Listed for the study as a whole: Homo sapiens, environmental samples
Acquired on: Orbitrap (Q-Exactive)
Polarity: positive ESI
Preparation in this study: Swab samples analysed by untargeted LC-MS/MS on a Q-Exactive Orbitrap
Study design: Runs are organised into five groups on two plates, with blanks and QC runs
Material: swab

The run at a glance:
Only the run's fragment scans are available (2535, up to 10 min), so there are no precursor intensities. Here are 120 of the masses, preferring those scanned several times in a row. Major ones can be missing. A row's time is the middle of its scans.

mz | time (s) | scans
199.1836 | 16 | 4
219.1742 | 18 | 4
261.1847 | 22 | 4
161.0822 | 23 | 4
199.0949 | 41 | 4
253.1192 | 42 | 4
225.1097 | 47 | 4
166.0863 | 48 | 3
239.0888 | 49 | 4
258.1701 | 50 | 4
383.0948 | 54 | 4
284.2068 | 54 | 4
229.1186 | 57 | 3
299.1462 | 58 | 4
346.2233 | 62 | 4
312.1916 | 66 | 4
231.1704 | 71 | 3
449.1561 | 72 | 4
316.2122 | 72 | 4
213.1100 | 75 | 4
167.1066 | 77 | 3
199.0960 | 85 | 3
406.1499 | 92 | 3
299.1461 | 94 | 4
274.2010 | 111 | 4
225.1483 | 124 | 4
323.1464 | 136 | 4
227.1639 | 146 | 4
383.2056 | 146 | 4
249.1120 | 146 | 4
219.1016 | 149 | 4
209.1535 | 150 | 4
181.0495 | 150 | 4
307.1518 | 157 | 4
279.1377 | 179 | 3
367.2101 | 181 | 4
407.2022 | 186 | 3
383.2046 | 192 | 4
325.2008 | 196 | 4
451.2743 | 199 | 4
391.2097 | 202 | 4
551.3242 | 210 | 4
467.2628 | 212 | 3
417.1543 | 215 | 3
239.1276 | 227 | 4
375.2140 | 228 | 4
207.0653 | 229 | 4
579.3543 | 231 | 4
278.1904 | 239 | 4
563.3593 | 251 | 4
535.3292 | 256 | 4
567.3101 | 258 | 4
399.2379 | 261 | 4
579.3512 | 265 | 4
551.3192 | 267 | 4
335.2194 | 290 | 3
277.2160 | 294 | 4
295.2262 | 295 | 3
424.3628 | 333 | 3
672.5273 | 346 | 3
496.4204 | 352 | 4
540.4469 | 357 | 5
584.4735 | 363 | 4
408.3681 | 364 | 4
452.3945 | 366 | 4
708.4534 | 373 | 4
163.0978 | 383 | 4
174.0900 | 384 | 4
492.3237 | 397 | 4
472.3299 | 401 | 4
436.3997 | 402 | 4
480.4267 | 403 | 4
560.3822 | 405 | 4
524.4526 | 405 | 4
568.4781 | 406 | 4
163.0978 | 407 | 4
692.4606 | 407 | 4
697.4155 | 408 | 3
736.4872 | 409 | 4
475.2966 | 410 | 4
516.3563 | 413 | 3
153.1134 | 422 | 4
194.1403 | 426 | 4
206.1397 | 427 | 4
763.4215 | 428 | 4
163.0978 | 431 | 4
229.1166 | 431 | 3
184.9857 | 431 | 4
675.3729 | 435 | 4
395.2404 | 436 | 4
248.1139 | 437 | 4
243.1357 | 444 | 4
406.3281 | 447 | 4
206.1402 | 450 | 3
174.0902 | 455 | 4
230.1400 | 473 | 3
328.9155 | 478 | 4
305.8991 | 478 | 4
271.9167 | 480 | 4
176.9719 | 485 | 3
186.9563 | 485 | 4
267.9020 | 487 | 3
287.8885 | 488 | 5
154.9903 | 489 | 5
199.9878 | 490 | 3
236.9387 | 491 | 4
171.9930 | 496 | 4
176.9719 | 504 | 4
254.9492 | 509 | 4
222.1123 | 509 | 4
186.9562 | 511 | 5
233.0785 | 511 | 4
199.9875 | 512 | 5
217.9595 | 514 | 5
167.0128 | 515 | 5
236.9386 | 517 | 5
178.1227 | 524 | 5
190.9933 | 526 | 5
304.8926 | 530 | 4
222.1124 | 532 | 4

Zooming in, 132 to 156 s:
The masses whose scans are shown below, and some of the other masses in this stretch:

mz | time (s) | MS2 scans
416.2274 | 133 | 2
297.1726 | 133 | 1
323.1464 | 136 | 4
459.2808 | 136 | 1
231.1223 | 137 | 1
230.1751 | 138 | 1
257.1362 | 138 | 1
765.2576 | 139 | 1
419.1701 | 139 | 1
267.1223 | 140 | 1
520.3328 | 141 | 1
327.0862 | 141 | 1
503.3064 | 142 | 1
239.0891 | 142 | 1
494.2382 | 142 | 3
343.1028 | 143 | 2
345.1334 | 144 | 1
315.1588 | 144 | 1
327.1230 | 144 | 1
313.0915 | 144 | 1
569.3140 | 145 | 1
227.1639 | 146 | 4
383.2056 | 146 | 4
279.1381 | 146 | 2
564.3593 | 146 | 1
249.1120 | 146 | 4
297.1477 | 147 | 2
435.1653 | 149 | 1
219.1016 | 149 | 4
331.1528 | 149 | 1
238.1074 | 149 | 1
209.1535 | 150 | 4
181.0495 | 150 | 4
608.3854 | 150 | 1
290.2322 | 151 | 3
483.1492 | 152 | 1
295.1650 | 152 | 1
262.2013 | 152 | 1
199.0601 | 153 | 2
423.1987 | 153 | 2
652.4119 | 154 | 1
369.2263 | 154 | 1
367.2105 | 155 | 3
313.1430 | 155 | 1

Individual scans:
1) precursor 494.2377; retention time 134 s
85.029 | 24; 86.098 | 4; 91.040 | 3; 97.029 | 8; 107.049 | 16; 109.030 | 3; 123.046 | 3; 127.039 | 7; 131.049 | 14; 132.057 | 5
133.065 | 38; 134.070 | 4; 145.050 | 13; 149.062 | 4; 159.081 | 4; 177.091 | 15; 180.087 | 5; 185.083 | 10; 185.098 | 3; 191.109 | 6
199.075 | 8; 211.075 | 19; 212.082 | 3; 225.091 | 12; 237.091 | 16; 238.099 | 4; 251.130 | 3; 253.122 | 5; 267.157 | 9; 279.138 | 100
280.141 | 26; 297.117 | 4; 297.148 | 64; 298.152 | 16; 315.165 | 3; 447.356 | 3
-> Ion C25H36NO9+, likely [M+NH4]+ of C25H32O9; structure open. (p = 0.96).
Peak formulas, by exact mass:
- 297.148 C19H21O3+ loss of C6H15NO6
- 297.117 C11H21O9+ loss of C14H15N
- 253.122 C17H17O2+
- 237.091 C16H13O2+
- 225.091 C15H13O2+
- 211.075 C14H11O2+
- 199.075 C13H11O2+
- 180.087 C6H14NO5+
- 177.091 C11H13O2+
- 159.081 C11H11O+
- 145.050 C6H9O4+
- 133.065 C9H9O+
- 131.049 C9H7O+
- 127.039 C6H7O3+
- 107.049 C7H7O+
- 97.029 C5H5O2+
- 85.029 C4H5O2+

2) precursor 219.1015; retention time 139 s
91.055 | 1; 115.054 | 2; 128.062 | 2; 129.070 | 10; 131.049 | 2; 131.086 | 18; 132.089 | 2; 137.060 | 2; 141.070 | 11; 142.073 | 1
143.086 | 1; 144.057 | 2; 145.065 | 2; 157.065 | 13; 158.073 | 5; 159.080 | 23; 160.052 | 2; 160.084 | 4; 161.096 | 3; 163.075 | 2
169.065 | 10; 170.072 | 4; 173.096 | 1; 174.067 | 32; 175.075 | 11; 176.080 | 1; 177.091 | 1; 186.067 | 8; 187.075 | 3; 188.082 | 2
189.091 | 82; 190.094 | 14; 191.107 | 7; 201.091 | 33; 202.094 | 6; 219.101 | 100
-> Ion formula C13H15O3+; adduct and structure open. (p = 1.00).
Peak formulas, by exact mass:
- 219.101 precursor
- 201.091 C13H13O2+ loss of H2O
- 191.107 C12H15O2+ loss of CO
- 189.091 C12H13O2+ loss of CH2O
- 187.075 C12H11O2+ loss of CH4O
- 175.075 C11H11O2+ loss of C2H4O
- 174.067 C11H10O2+•
- 169.065 C12H9O+
- 159.080 C11H11O+ loss of C2H4O2
- 157.065 C11H9O+ loss of C2H6O2
- 141.070 C11H9+ loss of C2H6O3
- 131.086 C10H11+ loss of C3H4O3
- 129.070 C10H9+ loss of C3H6O3

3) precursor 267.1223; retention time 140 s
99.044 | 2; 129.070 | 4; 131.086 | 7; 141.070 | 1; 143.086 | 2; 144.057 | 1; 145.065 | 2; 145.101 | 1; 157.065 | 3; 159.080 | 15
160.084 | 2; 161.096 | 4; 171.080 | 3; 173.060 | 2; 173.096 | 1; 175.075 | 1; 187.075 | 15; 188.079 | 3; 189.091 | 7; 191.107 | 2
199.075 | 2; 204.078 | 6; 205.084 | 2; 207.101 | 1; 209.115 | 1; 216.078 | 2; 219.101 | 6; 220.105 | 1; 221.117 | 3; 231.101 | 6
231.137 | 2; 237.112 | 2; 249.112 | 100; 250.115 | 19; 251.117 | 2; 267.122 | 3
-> Ion C14H19O5+, likely [M+H]+ of C14H18O5; structure open. (p = 0.95).
Peak formulas, by exact mass:
- 267.122 precursor
- 249.112 C14H17O4+ loss of H2O
- 231.101 C14H15O3+ loss of 2 H2O
- 219.101 C13H15O3+ loss of CH4O2
- 189.091 C12H13O2+ loss of C2H6O3
- 187.075 C12H11O2+
- 161.096 C11H13O+ loss of C3H6O4
- 159.080 C11H11O+ loss of C3H8O4
- 131.086 C10H11+ loss of C4H8O5

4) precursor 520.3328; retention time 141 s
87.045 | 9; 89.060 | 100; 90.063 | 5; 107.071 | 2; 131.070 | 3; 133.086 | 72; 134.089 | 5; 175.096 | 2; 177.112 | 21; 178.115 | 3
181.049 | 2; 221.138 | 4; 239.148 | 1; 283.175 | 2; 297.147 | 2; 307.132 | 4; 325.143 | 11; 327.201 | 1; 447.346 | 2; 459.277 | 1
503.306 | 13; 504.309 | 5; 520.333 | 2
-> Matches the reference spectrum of undecaethylene glycol. Formula C22H46O12, ion [M+NH4]+, structure OCCOCCOCCOCCOCCOCCOCCOCCOCCOCCOCCO. Belongs to Organic oxygen compounds > Organooxygen compounds.
Peak formulas, by exact mass:
- 520.333 precursor
- 503.306 C22H47O12+ loss of NH3
- 221.138 C10H21O5+ (*CCOCCOCCOCCOCCO)
- 177.112 C8H17O4+ (*CCOCCOCCOCCO)
- 175.096 C8H15O4+
- 133.086 C6H13O3+ (*CCOCCOCCO)
- 131.070 C6H11O3+
- 89.060 C4H9O2+ (*CCOCCO)
- 87.045 C4H7O2+

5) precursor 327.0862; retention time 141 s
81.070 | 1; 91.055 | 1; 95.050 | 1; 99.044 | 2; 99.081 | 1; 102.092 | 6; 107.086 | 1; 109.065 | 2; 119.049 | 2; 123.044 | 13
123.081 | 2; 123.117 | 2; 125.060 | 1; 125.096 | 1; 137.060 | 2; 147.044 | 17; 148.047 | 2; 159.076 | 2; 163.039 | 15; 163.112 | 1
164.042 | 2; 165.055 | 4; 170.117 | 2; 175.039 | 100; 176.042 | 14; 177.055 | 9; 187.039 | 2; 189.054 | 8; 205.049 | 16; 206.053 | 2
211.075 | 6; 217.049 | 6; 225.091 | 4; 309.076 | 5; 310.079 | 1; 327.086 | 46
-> Ion formula C18H15O6+; adduct and structure open. (p = 1.00). Class: Flavonoids.
Peak formulas, by exact mass:
- 327.086 precursor
- 309.076 C18H13O5+ loss of H2O
- 217.049 C12H9O4+ loss of C6H6O2
- 211.075 C14H11O2+ loss of C4H4O4
- 205.049 C11H9O4+ loss of C7H6O2
- 189.054 C11H9O3+ loss of C7H6O3
- 177.055 C10H9O3+ loss of C8H6O3
- 175.039 C10H7O3+ loss of C8H8O3
- 163.039 C9H7O3+ loss of C9H8O3
- 147.044 C9H7O2+ loss of C9H8O4
- 123.044 C7H7O2+

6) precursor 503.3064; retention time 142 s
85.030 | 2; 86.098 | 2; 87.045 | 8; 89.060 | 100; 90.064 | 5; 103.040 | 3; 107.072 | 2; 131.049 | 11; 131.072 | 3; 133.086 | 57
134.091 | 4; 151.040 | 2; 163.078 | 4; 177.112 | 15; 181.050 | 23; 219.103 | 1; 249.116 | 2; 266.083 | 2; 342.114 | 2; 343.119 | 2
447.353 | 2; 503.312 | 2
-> Comes out with scan 4, and together they fit one molecule, C22H46O12, as [M+NH4]+ there and [M+H]+ here. undecaethylene glycol, C22H46O12, [M+H]+, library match (level 2). SMILES OCCOCCOCCOCCOCCOCCOCCOCCOCCOCCOCCO. Belongs to Organooxygen compounds.
Peak formulas, by exact mass:
- 503.312 precursor
- 177.112 C8H17O4+ (*CCOCCOCCOCCO)
- 133.086 C6H13O3+ (*CCOCCOCCO)
- 89.060 C4H9O2+ (*CCOCCO)
- 87.045 C4H7O2+

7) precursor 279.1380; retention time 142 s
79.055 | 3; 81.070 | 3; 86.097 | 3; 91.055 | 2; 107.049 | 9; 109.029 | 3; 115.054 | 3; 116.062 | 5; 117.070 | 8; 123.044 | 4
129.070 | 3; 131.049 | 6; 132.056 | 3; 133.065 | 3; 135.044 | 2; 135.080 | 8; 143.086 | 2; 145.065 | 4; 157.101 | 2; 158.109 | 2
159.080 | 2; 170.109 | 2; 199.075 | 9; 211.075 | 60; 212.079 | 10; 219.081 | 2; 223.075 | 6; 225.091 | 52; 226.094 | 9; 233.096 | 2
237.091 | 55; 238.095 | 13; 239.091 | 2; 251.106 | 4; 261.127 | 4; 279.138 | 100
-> Ion formula C19H19O2+; adduct and structure open. (p = 0.99).
Peak formulas, by exact mass:
- 279.138 precursor
- 261.127 C19H17O+ loss of H2O
- 251.106 C17H15O2+ loss of C2H4
- 237.091 C16H13O2+ loss of C3H6
- 225.091 C15H13O2+ loss of C4H6
- 223.075 C15H11O2+ loss of C4H8
- 211.075 C14H11O2+ loss of C5H8
- 199.075 C13H11O2+ loss of C6H8
- 145.065 C10H9O+ loss of C9H10O
- 135.080 C9H11O+ loss of C10H8O
- 133.065 C9H9O+ loss of C10H10O
- 131.049 C9H7O+ loss of C10H12O
- 129.070 C10H9+ loss of C9H10O2
- 123.044 C7H7O2+ loss of C12H12
- 117.070 C9H9+ loss of C10H10O2
- 115.054 C9H7+ loss of C10H12O2
- 109.029 C6H5O2+ loss of C13H14
- 107.049 C7H7O+ loss of C12H12O
- 81.070 C6H9+ loss of C13H10O2
- 79.055 C6H7+

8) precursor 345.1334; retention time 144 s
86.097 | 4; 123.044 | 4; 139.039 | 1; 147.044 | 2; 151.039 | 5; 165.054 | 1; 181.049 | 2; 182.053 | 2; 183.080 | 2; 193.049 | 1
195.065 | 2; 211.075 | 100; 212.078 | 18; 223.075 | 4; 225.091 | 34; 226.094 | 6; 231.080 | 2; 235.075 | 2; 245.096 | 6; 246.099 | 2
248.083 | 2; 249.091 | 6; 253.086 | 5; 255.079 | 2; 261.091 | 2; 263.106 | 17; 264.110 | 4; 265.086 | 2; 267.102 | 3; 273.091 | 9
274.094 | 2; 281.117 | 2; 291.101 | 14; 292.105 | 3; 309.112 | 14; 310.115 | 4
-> Ion C19H21O6+, likely [M+H]+ of C19H20O6; structure open. (p = 0.98).
Peak formulas, by exact mass:
- 309.112 C19H17O4+ loss of 2 H2O
- 291.101 C19H15O3+ loss of 3 H2O
- 273.091 C19H13O2+
- 263.106 C18H15O2+
- 253.086 C16H13O3+ loss of C3H8O3
- 249.091 C17H13O2+
- 245.096 C18H13O+
- 225.091 C15H13O2+ loss of C4H8O4
- 223.075 C15H11O2+ loss of C4H10O4
- 211.075 C14H11O2+ loss of C5H10O4
- 151.039 C8H7O3+ loss of C11H14O3
- 123.044 C7H7O2+
Chance of each structure for C19H20O6 [M+H]+:
- carpinontriol B, O=C1CCc2ccc(O)c(c2)-c2cc(ccc2O)CC(O)C(O)C1O (0.13)
- Carpinontriol A, O=C1CC(O)C(O)Cc2ccc(O)c(c2)-c2cc(ccc2O)CC1O (0.11)
- O=C1CC(O)Cc2ccc(O)c(c2)-c2cc(ccc2O)CC(O)C1O (0.04)
- none of these (0.72)

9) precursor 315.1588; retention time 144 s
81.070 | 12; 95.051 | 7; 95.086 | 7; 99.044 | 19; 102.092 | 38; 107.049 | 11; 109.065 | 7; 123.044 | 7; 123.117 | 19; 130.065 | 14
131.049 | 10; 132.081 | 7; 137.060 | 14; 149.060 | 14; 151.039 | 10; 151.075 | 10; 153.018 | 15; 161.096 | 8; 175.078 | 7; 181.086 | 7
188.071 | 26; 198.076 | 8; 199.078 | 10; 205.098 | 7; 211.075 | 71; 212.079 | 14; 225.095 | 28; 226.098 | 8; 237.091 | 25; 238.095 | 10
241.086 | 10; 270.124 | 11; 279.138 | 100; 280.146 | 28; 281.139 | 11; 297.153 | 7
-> Ion C19H23O4+, likely [M+H]+ of C19H22O4; structure open. (p = 0.94).
Peak formulas, by exact mass:
- 280.146 C19H20O2+•
- 279.138 C19H19O2+ loss of 2 H2O
- 241.086 C15H13O3+ loss of C4H10O
- 237.091 C16H13O2+
- 211.075 C14H11O2+ loss of C5H12O2
- 181.086 C10H13O3+ loss of C9H10O
- 161.096 C11H13O+ loss of C8H10O3
- 153.018 C7H5O4+ loss of C12H18
- 151.075 C9H11O2+ loss of C10H12O2
- 151.039 C8H7O3+ loss of C11H16O
- 149.060 C9H9O2+ loss of C10H14O2
- 137.060 C8H9O2+ loss of C11H14O2
- 131.049 C9H7O+ loss of C10H16O3
- 123.117 C9H15+ loss of C10H8O4
- 123.044 C7H7O2+ loss of C12H16O2
- 109.065 C7H9O+
- 107.049 C7H7O+
- 99.044 C5H7O2+
- 95.086 C7H11+
- 81.070 C6H9+

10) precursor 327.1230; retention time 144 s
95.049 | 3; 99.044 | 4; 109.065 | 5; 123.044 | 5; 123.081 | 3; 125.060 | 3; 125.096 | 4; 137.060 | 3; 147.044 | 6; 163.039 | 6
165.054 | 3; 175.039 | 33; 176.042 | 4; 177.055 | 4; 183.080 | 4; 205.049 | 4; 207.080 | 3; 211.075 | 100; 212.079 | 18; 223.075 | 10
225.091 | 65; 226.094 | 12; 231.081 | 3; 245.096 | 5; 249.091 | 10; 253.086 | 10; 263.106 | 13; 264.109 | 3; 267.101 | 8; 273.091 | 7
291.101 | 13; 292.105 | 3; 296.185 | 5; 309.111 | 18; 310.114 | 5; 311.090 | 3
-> Comes out with scan 8, and together they fit one molecule, C19H20O6, as [M+H]+ there and [M+H-H2O]+ here. That would make the ion C19H19O5+.
Peak formulas, by exact mass:
- 309.111 C19H17O4+ loss of H2O
- 291.101 C19H15O3+ loss of 2 H2O
- 273.091 C19H13O2+ loss of 3 H2O
- 267.101 C17H15O3+ loss of C2H4O2
- 263.106 C18H15O2+ loss of CH2O2 + H2O
- 253.086 C16H13O3+ loss of C3H6O2
- 249.091 C17H13O2+ loss of C2H6O3
- 245.096 C18H13O+
- 225.091 C15H13O2+ loss of C4H6O3
- 223.075 C15H11O2+ loss of C4H8O3
- 211.075 C14H11O2+ loss of C5H8O3
- 205.049 C11H9O4+ loss of C8H10O
- 177.055 C10H9O3+ loss of C9H10O2
- 175.039 C10H7O3+ loss of C9H12O2
- 163.039 C9H7O3+ loss of C10H12O2
- 147.044 C9H7O2+ loss of C10H12O3
- 123.044 C7H7O2+
- 109.065 C7H9O+
- 99.044 C5H7O2+

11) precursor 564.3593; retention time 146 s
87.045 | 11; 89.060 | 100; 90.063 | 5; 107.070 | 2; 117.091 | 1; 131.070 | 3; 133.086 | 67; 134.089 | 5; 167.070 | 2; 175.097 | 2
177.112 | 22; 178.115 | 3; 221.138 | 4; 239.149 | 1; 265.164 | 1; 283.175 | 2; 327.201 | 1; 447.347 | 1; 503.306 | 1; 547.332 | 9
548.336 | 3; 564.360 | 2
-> Neutral formula C24H50O13 ([M+NH4]+); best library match dodecaethylene glycol, SMILES C(CO)OCCOCCOCCOCCOCCOCCOCCOCCOCCOCCOCCO. (Organic oxygen compounds / Organooxygen compounds).
Peak formulas, by exact mass:
- 564.360 precursor
- 547.332 C24H51O13+ loss of NH3
- 503.306 C22H47O12+ (*OCCOCCOCCOCCOCCOCCOCCOCCOCCOCCOCCO)
- 265.164 C12H25O6+ (*CCOCCOCCOCCOCCOCCO)
- 221.138 C10H21O5+ (*CCOCCOCCOCCOCCO)
- 177.112 C8H17O4+ (*CCOCCOCCOCCO)
- 175.097 C8H15O4+
- 133.086 C6H13O3+ (*CCOCCOCCO)
- 131.070 C6H11O3+
- 117.091 C6H13O2+
- 89.060 C4H9O2+ (*CCOCCO)
- 87.045 C4H7O2+

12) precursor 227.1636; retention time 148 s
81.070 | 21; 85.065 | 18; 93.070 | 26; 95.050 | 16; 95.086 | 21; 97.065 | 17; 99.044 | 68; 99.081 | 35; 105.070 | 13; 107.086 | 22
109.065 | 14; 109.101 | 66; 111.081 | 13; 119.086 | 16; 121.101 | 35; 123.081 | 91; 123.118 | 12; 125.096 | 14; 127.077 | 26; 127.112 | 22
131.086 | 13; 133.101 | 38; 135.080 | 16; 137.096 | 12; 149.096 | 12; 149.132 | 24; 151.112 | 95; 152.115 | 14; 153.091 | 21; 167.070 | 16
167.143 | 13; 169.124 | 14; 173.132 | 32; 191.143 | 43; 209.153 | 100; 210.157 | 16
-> Level 3: related to the [M+H]+ ion of 7-methylidene-10-oxo-4-propan-2-ylundec-5-enoic acid, C=C(C=CC(CCC(=O)O)C(C)C)CCC(C)=O, with -C2H2 (-26.0157 Da). (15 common, 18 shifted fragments) That gives C13H22O3 ([M+H]+). The link is tentative.
Peak formulas, by exact mass:
- 209.153 C13H21O2+ loss of H2O
- 191.143 C13H19O+ loss of 2 H2O
- 173.132 C13H17+ loss of 3 H2O
- 167.143 C11H19O+ loss of C2H4O2
- 153.091 C9H13O2+ loss of C4H10O
- 151.112 C10H15O+ loss of C3H8O2
- 149.132 C11H17+ loss of C2H6O3
- 149.096 C10H13O+
- 137.096 C9H13O+ loss of C4H10O2
- 133.101 C10H13+
- 131.086 C10H11+
- 127.112 C8H15O+ loss of C5H8O2
- 123.081 C8H11O+ loss of C5H12O2
- 121.101 C9H13+ loss of C4H10O3
- 119.086 C9H11+
- 111.081 C7H11O+ loss of C6H12O2
- 109.101 C8H13+ loss of C5H10O3
- 109.065 C7H9O+ loss of C6H14O2
- 107.086 C8H11+ loss of C5H12O3
- 105.070 C8H9+
- 99.044 C5H7O2+ loss of C8H16O
- 97.065 C6H9O+ loss of C7H14O2
- 95.086 C7H11+ loss of C6H12O3
- 95.050 C6H7O+ loss of C7H16O2
- 93.070 C7H9+ loss of C6H14O3
- 85.065 C5H9O+ loss of C8H14O2
- 81.070 C6H9+ loss of C7H14O3

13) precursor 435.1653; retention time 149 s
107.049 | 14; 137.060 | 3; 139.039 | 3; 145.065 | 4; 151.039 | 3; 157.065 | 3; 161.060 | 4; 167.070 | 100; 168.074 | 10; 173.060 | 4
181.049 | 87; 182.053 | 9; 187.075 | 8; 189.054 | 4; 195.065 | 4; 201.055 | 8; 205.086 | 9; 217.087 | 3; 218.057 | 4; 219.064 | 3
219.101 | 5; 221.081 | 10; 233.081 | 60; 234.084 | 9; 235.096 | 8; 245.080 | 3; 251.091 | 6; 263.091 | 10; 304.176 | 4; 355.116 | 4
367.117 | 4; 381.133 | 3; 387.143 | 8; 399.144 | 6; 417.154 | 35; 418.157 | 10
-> Ion C22H27O9+, likely [M+H]+ of C22H26O9; structure open. (p = 0.99). Class: Furanoid lignans.
Peak formulas, by exact mass:
- 417.154 C22H25O8+ loss of H2O
- 399.144 C22H23O7+ loss of 2 H2O
- 387.143 C21H23O7+ loss of CH4O2
- 355.116 C20H19O6+
- 263.091 C14H15O5+ loss of C8H12O4
- 251.091 C13H15O5+ loss of C9H12O4
- 235.096 C13H15O4+
- 233.081 C13H13O4+
- 221.081 C12H13O4+
- 219.101 C13H15O3+
- 205.086 C12H13O3+
- 201.055 C12H9O3+
- 187.075 C12H11O2+
- 181.049 C9H9O4+
- 167.070 C9H11O3+
- 107.049 C7H7O+
Chance of each structure for C22H26O9 [M+H]+:
- Ciwujiatone, COc1cc(C(=O)C2COC(c3cc(OC)c(O)c(OC)c3)C2CO)cc(OC)c1O (0.45)
- COc1cc(C2OCC3C2COC3(O)c2cc(OC)c(O)c(OC)c2)cc(OC)c1O (in silico) (0.03)
- none of these (0.52)

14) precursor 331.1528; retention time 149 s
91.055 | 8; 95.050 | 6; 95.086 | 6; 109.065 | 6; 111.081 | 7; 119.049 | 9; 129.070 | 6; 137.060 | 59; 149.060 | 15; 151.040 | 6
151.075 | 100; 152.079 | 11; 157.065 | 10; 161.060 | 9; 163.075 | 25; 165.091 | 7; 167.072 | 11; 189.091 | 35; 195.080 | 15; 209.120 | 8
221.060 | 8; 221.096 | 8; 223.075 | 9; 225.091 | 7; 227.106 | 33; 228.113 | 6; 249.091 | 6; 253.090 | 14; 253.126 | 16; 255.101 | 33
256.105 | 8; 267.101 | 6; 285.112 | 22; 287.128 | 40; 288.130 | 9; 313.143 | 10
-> Ion C19H23O5+, likely [M+H]+ of C19H22O5; structure open. (p = 0.97).
Peak formulas, by exact mass:
- 313.143 C19H21O4+ loss of H2O
- 287.128 C17H19O4+ loss of C2H4O
- 285.112 C17H17O4+ loss of C2H6O
- 267.101 C17H15O3+
- 255.101 C16H15O3+ loss of C3H8O2
- 249.091 C17H13O2+
- 227.106 C15H15O2+ loss of C4H8O3
- 225.091 C15H13O2+ loss of C4H10O3
- 221.096 C16H13O+
- 195.080 C14H11O+ loss of C5H12O4
- 189.091 C12H13O2+ loss of C7H10O3
- 165.091 C10H13O2+ loss of C9H10O3
- 163.075 C10H11O2+ loss of C9H12O3
- 161.060 C10H9O2+ loss of C9H14O3
- 157.065 C11H9O+ loss of C8H14O4
- 151.075 C9H11O2+ loss of C10H12O3
- 151.040 C8H7O3+ loss of C11H16O2
- 149.060 C9H9O2+ loss of C10H14O3
- 137.060 C8H9O2+ loss of C11H14O3
- 129.070 C10H9+
- 119.049 C8H7O+
- 111.081 C7H11O+
- 109.065 C7H9O+
- 95.086 C7H11+
- 95.050 C6H7O+
- 91.055 C7H7+

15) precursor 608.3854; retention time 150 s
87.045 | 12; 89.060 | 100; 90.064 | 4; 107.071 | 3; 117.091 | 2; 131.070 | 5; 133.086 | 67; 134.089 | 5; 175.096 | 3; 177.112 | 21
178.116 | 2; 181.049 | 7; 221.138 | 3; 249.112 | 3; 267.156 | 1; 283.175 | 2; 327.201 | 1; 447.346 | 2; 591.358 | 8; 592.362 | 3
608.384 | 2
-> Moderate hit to HO-PEG13-OH, OCCOCCOCCOCCOCCOCCOCCOCCOCCOCCOCCOCCOCCO; C26H54O14 as [M+NH4]+. The formula is firmer than the structure.
Peak formulas, by exact mass:
- 608.384 precursor
- 221.138 C10H21O5+
- 177.112 C8H17O4+
- 133.086 C6H13O3+
- 117.091 C6H13O2+
- 89.060 C4H9O2+
- 87.045 C4H7O2+

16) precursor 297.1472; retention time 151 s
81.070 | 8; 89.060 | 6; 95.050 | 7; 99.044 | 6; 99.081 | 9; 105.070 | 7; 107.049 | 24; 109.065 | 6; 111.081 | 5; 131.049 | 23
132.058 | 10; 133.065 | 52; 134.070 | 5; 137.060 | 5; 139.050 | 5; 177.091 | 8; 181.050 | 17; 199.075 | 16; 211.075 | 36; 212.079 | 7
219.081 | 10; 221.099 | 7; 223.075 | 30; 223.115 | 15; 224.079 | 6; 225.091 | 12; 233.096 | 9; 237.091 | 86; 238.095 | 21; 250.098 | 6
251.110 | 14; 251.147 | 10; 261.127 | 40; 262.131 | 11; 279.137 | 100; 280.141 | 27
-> Appears at about the same time as scan 9, and the two masses fit one molecule, C19H22O4, as [M+H]+ there and [M+H-H2O]+ here. The ion is then C19H21O3+.
Peak formulas, by exact mass:
- 279.137 C19H19O2+ loss of H2O
- 261.127 C19H17O+ loss of 2 H2O
- 237.091 C16H13O2+ loss of C3H8O
- 233.096 C17H13O+
- 225.091 C15H13O2+ loss of C4H8O
- 223.075 C15H11O2+ loss of C4H10O
- 219.081 C16H11O+
- 211.075 C14H11O2+ loss of C5H10O
- 199.075 C13H11O2+ loss of C6H10O
- 177.091 C11H13O2+ loss of C8H8O
- 137.060 C8H9O2+ loss of C11H12O
- 133.065 C9H9O+ loss of C10H12O2
- 131.049 C9H7O+ loss of C10H14O2
- 111.081 C7H11O+ loss of C12H10O2
- 109.065 C7H9O+ loss of C12H12O2
- 107.049 C7H7O+ loss of C12H14O2
- 105.070 C8H9+ loss of C11H12O3
- 99.081 C6H11O+ loss of C13H10O2
- 99.044 C5H7O2+ loss of C14H14O
- 95.050 C6H7O+
- 81.070 C6H9+

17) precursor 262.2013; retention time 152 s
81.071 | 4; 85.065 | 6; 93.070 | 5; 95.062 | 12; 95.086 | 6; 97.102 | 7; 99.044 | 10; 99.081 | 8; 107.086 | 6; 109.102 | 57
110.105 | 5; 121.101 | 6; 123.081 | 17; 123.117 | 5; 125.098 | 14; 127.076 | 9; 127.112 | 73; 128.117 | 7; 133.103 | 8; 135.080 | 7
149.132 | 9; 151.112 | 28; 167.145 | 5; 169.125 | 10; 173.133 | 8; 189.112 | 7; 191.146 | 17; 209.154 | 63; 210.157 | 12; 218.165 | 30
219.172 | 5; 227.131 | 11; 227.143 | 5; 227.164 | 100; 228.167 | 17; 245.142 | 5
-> Ion C13H28NO4+, likely [M+NH4]+ of C13H24O4; structure open. (p = 0.97).
Peak formulas, by exact mass:
- 227.164 C13H23O3+ loss of H2O + NH3
- 209.154 C13H21O2+ loss of 2 H2O + NH3
- 189.112 C9H17O4+ loss of C4H11N
- 173.133 C13H17+
- 151.112 C10H15O+
- 149.132 C11H17+
- 135.080 C9H11O+
- 127.112 C8H15O+ loss of C5H13NO3
- 127.076 C7H11O2+
- 123.117 C9H15+
- 123.081 C8H11O+
- 121.101 C9H13+
- 109.102 C8H13+
- 107.086 C8H11+
- 99.081 C6H11O+ loss of C7H17NO3
- 99.044 C5H7O2+
- 97.102 C7H13+ loss of C6H15NO4
- 95.086 C7H11+
- 93.070 C7H9+
- 85.065 C5H9O+ loss of C8H19NO3
- 81.071 C6H9+
Chance of each structure for C13H24O4 [M+NH4]+:
- CC(=O)CCC(O)C1(C)CCC(C(C)(C)O)O1 (0.11)
- none of these (0.89)

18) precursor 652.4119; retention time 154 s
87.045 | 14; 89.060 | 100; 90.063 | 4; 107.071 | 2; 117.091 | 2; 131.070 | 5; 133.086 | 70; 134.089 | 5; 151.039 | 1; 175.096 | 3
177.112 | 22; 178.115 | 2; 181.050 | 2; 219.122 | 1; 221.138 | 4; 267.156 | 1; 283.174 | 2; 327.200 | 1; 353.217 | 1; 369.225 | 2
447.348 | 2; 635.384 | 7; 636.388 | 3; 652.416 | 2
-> Tentative: HO-PEG14-OH (C28H58O15, [M+NH4]+), OCCOCCOCCOCCOCCOCCOCCOCCOCCOCCOCCOCCOCCOCCO, or a close isomer.
Peak formulas, by exact mass:
- 652.416 precursor
- 353.217 C16H33O8+
- 221.138 C10H21O5+
- 177.112 C8H17O4+
- 175.096 C8H15O4+
- 133.086 C6H13O3+
- 131.070 C6H11O3+
- 117.091 C6H13O2+
- 89.060 C4H9O2+
- 87.045 C4H7O2+

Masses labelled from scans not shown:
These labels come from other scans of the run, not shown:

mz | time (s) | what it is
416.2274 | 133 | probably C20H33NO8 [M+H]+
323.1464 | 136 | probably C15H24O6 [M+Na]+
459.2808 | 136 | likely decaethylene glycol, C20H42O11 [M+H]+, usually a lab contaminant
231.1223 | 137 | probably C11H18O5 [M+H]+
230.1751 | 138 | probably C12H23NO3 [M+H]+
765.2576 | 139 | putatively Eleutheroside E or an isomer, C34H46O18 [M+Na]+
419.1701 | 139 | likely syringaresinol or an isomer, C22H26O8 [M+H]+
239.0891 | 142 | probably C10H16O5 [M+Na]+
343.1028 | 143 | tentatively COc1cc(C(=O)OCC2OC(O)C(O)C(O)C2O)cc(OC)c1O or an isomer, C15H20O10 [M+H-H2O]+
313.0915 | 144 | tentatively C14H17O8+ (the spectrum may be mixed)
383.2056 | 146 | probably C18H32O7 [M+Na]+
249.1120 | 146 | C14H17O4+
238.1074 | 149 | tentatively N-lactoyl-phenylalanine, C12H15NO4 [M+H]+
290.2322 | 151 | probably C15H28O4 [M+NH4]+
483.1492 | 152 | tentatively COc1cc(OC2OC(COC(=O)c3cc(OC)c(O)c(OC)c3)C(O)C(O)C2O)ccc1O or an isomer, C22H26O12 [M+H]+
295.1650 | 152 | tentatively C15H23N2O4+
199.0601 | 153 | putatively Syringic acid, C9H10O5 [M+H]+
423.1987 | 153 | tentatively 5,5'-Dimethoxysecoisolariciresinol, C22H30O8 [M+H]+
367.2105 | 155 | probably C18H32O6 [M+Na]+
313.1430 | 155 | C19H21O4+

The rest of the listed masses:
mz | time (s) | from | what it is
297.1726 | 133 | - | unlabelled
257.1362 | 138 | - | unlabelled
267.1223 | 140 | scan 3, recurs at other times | probably C14H18O5 [M+H]+ (perhaps background, or a peak's tail)
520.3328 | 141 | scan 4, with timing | probably [M+NH4]+ of the molecule that gives 503.3064 (putatively undecaethylene glycol), usually a lab contaminant
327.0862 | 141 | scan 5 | C18H15O6+
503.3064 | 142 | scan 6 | putatively undecaethylene glycol, C22H46O12 [M+H]+, usually a lab contaminant
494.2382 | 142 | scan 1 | probably C25H32O9 [M+NH4]+
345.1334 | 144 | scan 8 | probably C19H20O6 [M+H]+
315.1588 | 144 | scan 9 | probably C19H22O4 [M+H]+
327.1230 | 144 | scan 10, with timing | probably [M+H-H2O]+ of the molecule that gives 345.1334 (C19H20O6)
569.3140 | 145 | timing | probably [M+Na]+ of the molecule that gives 564.3593 (putatively dodecaethylene glycol), usually a lab contaminant
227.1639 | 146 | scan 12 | probably C13H22O3 [M+H]+
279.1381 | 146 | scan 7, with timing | probably [M+H-2H2O]+ of the molecule that gives 315.1588 (C19H22O4)
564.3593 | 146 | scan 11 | putatively dodecaethylene glycol, C24H50O13 [M+NH4]+, usually a lab contaminant
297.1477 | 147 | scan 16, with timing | probably [M+H-H2O]+ of the molecule that gives 315.1588 (C19H22O4)
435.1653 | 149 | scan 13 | probably C22H26O9 [M+H]+
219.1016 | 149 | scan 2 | C13H15O3+
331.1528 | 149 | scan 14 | probably C19H22O5 [M+H]+
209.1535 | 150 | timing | probably [M+H-H2O]+ of the molecule that gives 227.1639 (C13H22O3)
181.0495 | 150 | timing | probably [M+H-H2O]+ of the molecule that gives 199.0601 (putatively Syringic acid)
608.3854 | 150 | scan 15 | tentatively HO-PEG13-OH or an isomer, C26H54O14 [M+NH4]+, usually a lab contaminant
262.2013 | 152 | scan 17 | probably C13H24O4 [M+NH4]+
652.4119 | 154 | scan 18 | tentatively HO-PEG14-OH or an isomer, C28H58O15 [M+NH4]+, usually a lab contaminant
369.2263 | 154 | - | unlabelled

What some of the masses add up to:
- At 142 s, 2 masses probably come from one molecule, putatively undecaethylene glycol (C22H46O12), usually a lab contaminant: 503.3064 [M+H]+ and 520.3328 [M+NH4]+.
- At 144 s, 2 masses probably come from one molecule, C19H20O6: 345.1334 [M+H]+ and 327.1230 [M+H-H2O]+.
- At 144 s, 3 masses probably come from one molecule, C19H22O4: 315.1588 [M+H]+, 297.1477 [M+H-H2O]+ and 279.1381 [M+H-2H2O]+.
- At 146 s, 2 masses probably come from one molecule, C13H22O3: 227.1639 [M+H]+ and 209.1535 [M+H-H2O]+.
- At 146 s, 2 masses probably come from one molecule, putatively dodecaethylene glycol (C24H50O13), usually a lab contaminant: 564.3593 [M+NH4]+ and 569.3140 [M+Na]+.
- At 153 s, 2 masses probably come from one molecule, putatively Syringic acid (C9H10O5): 199.0601 [M+H]+ and 181.0495 [M+H-H2O]+.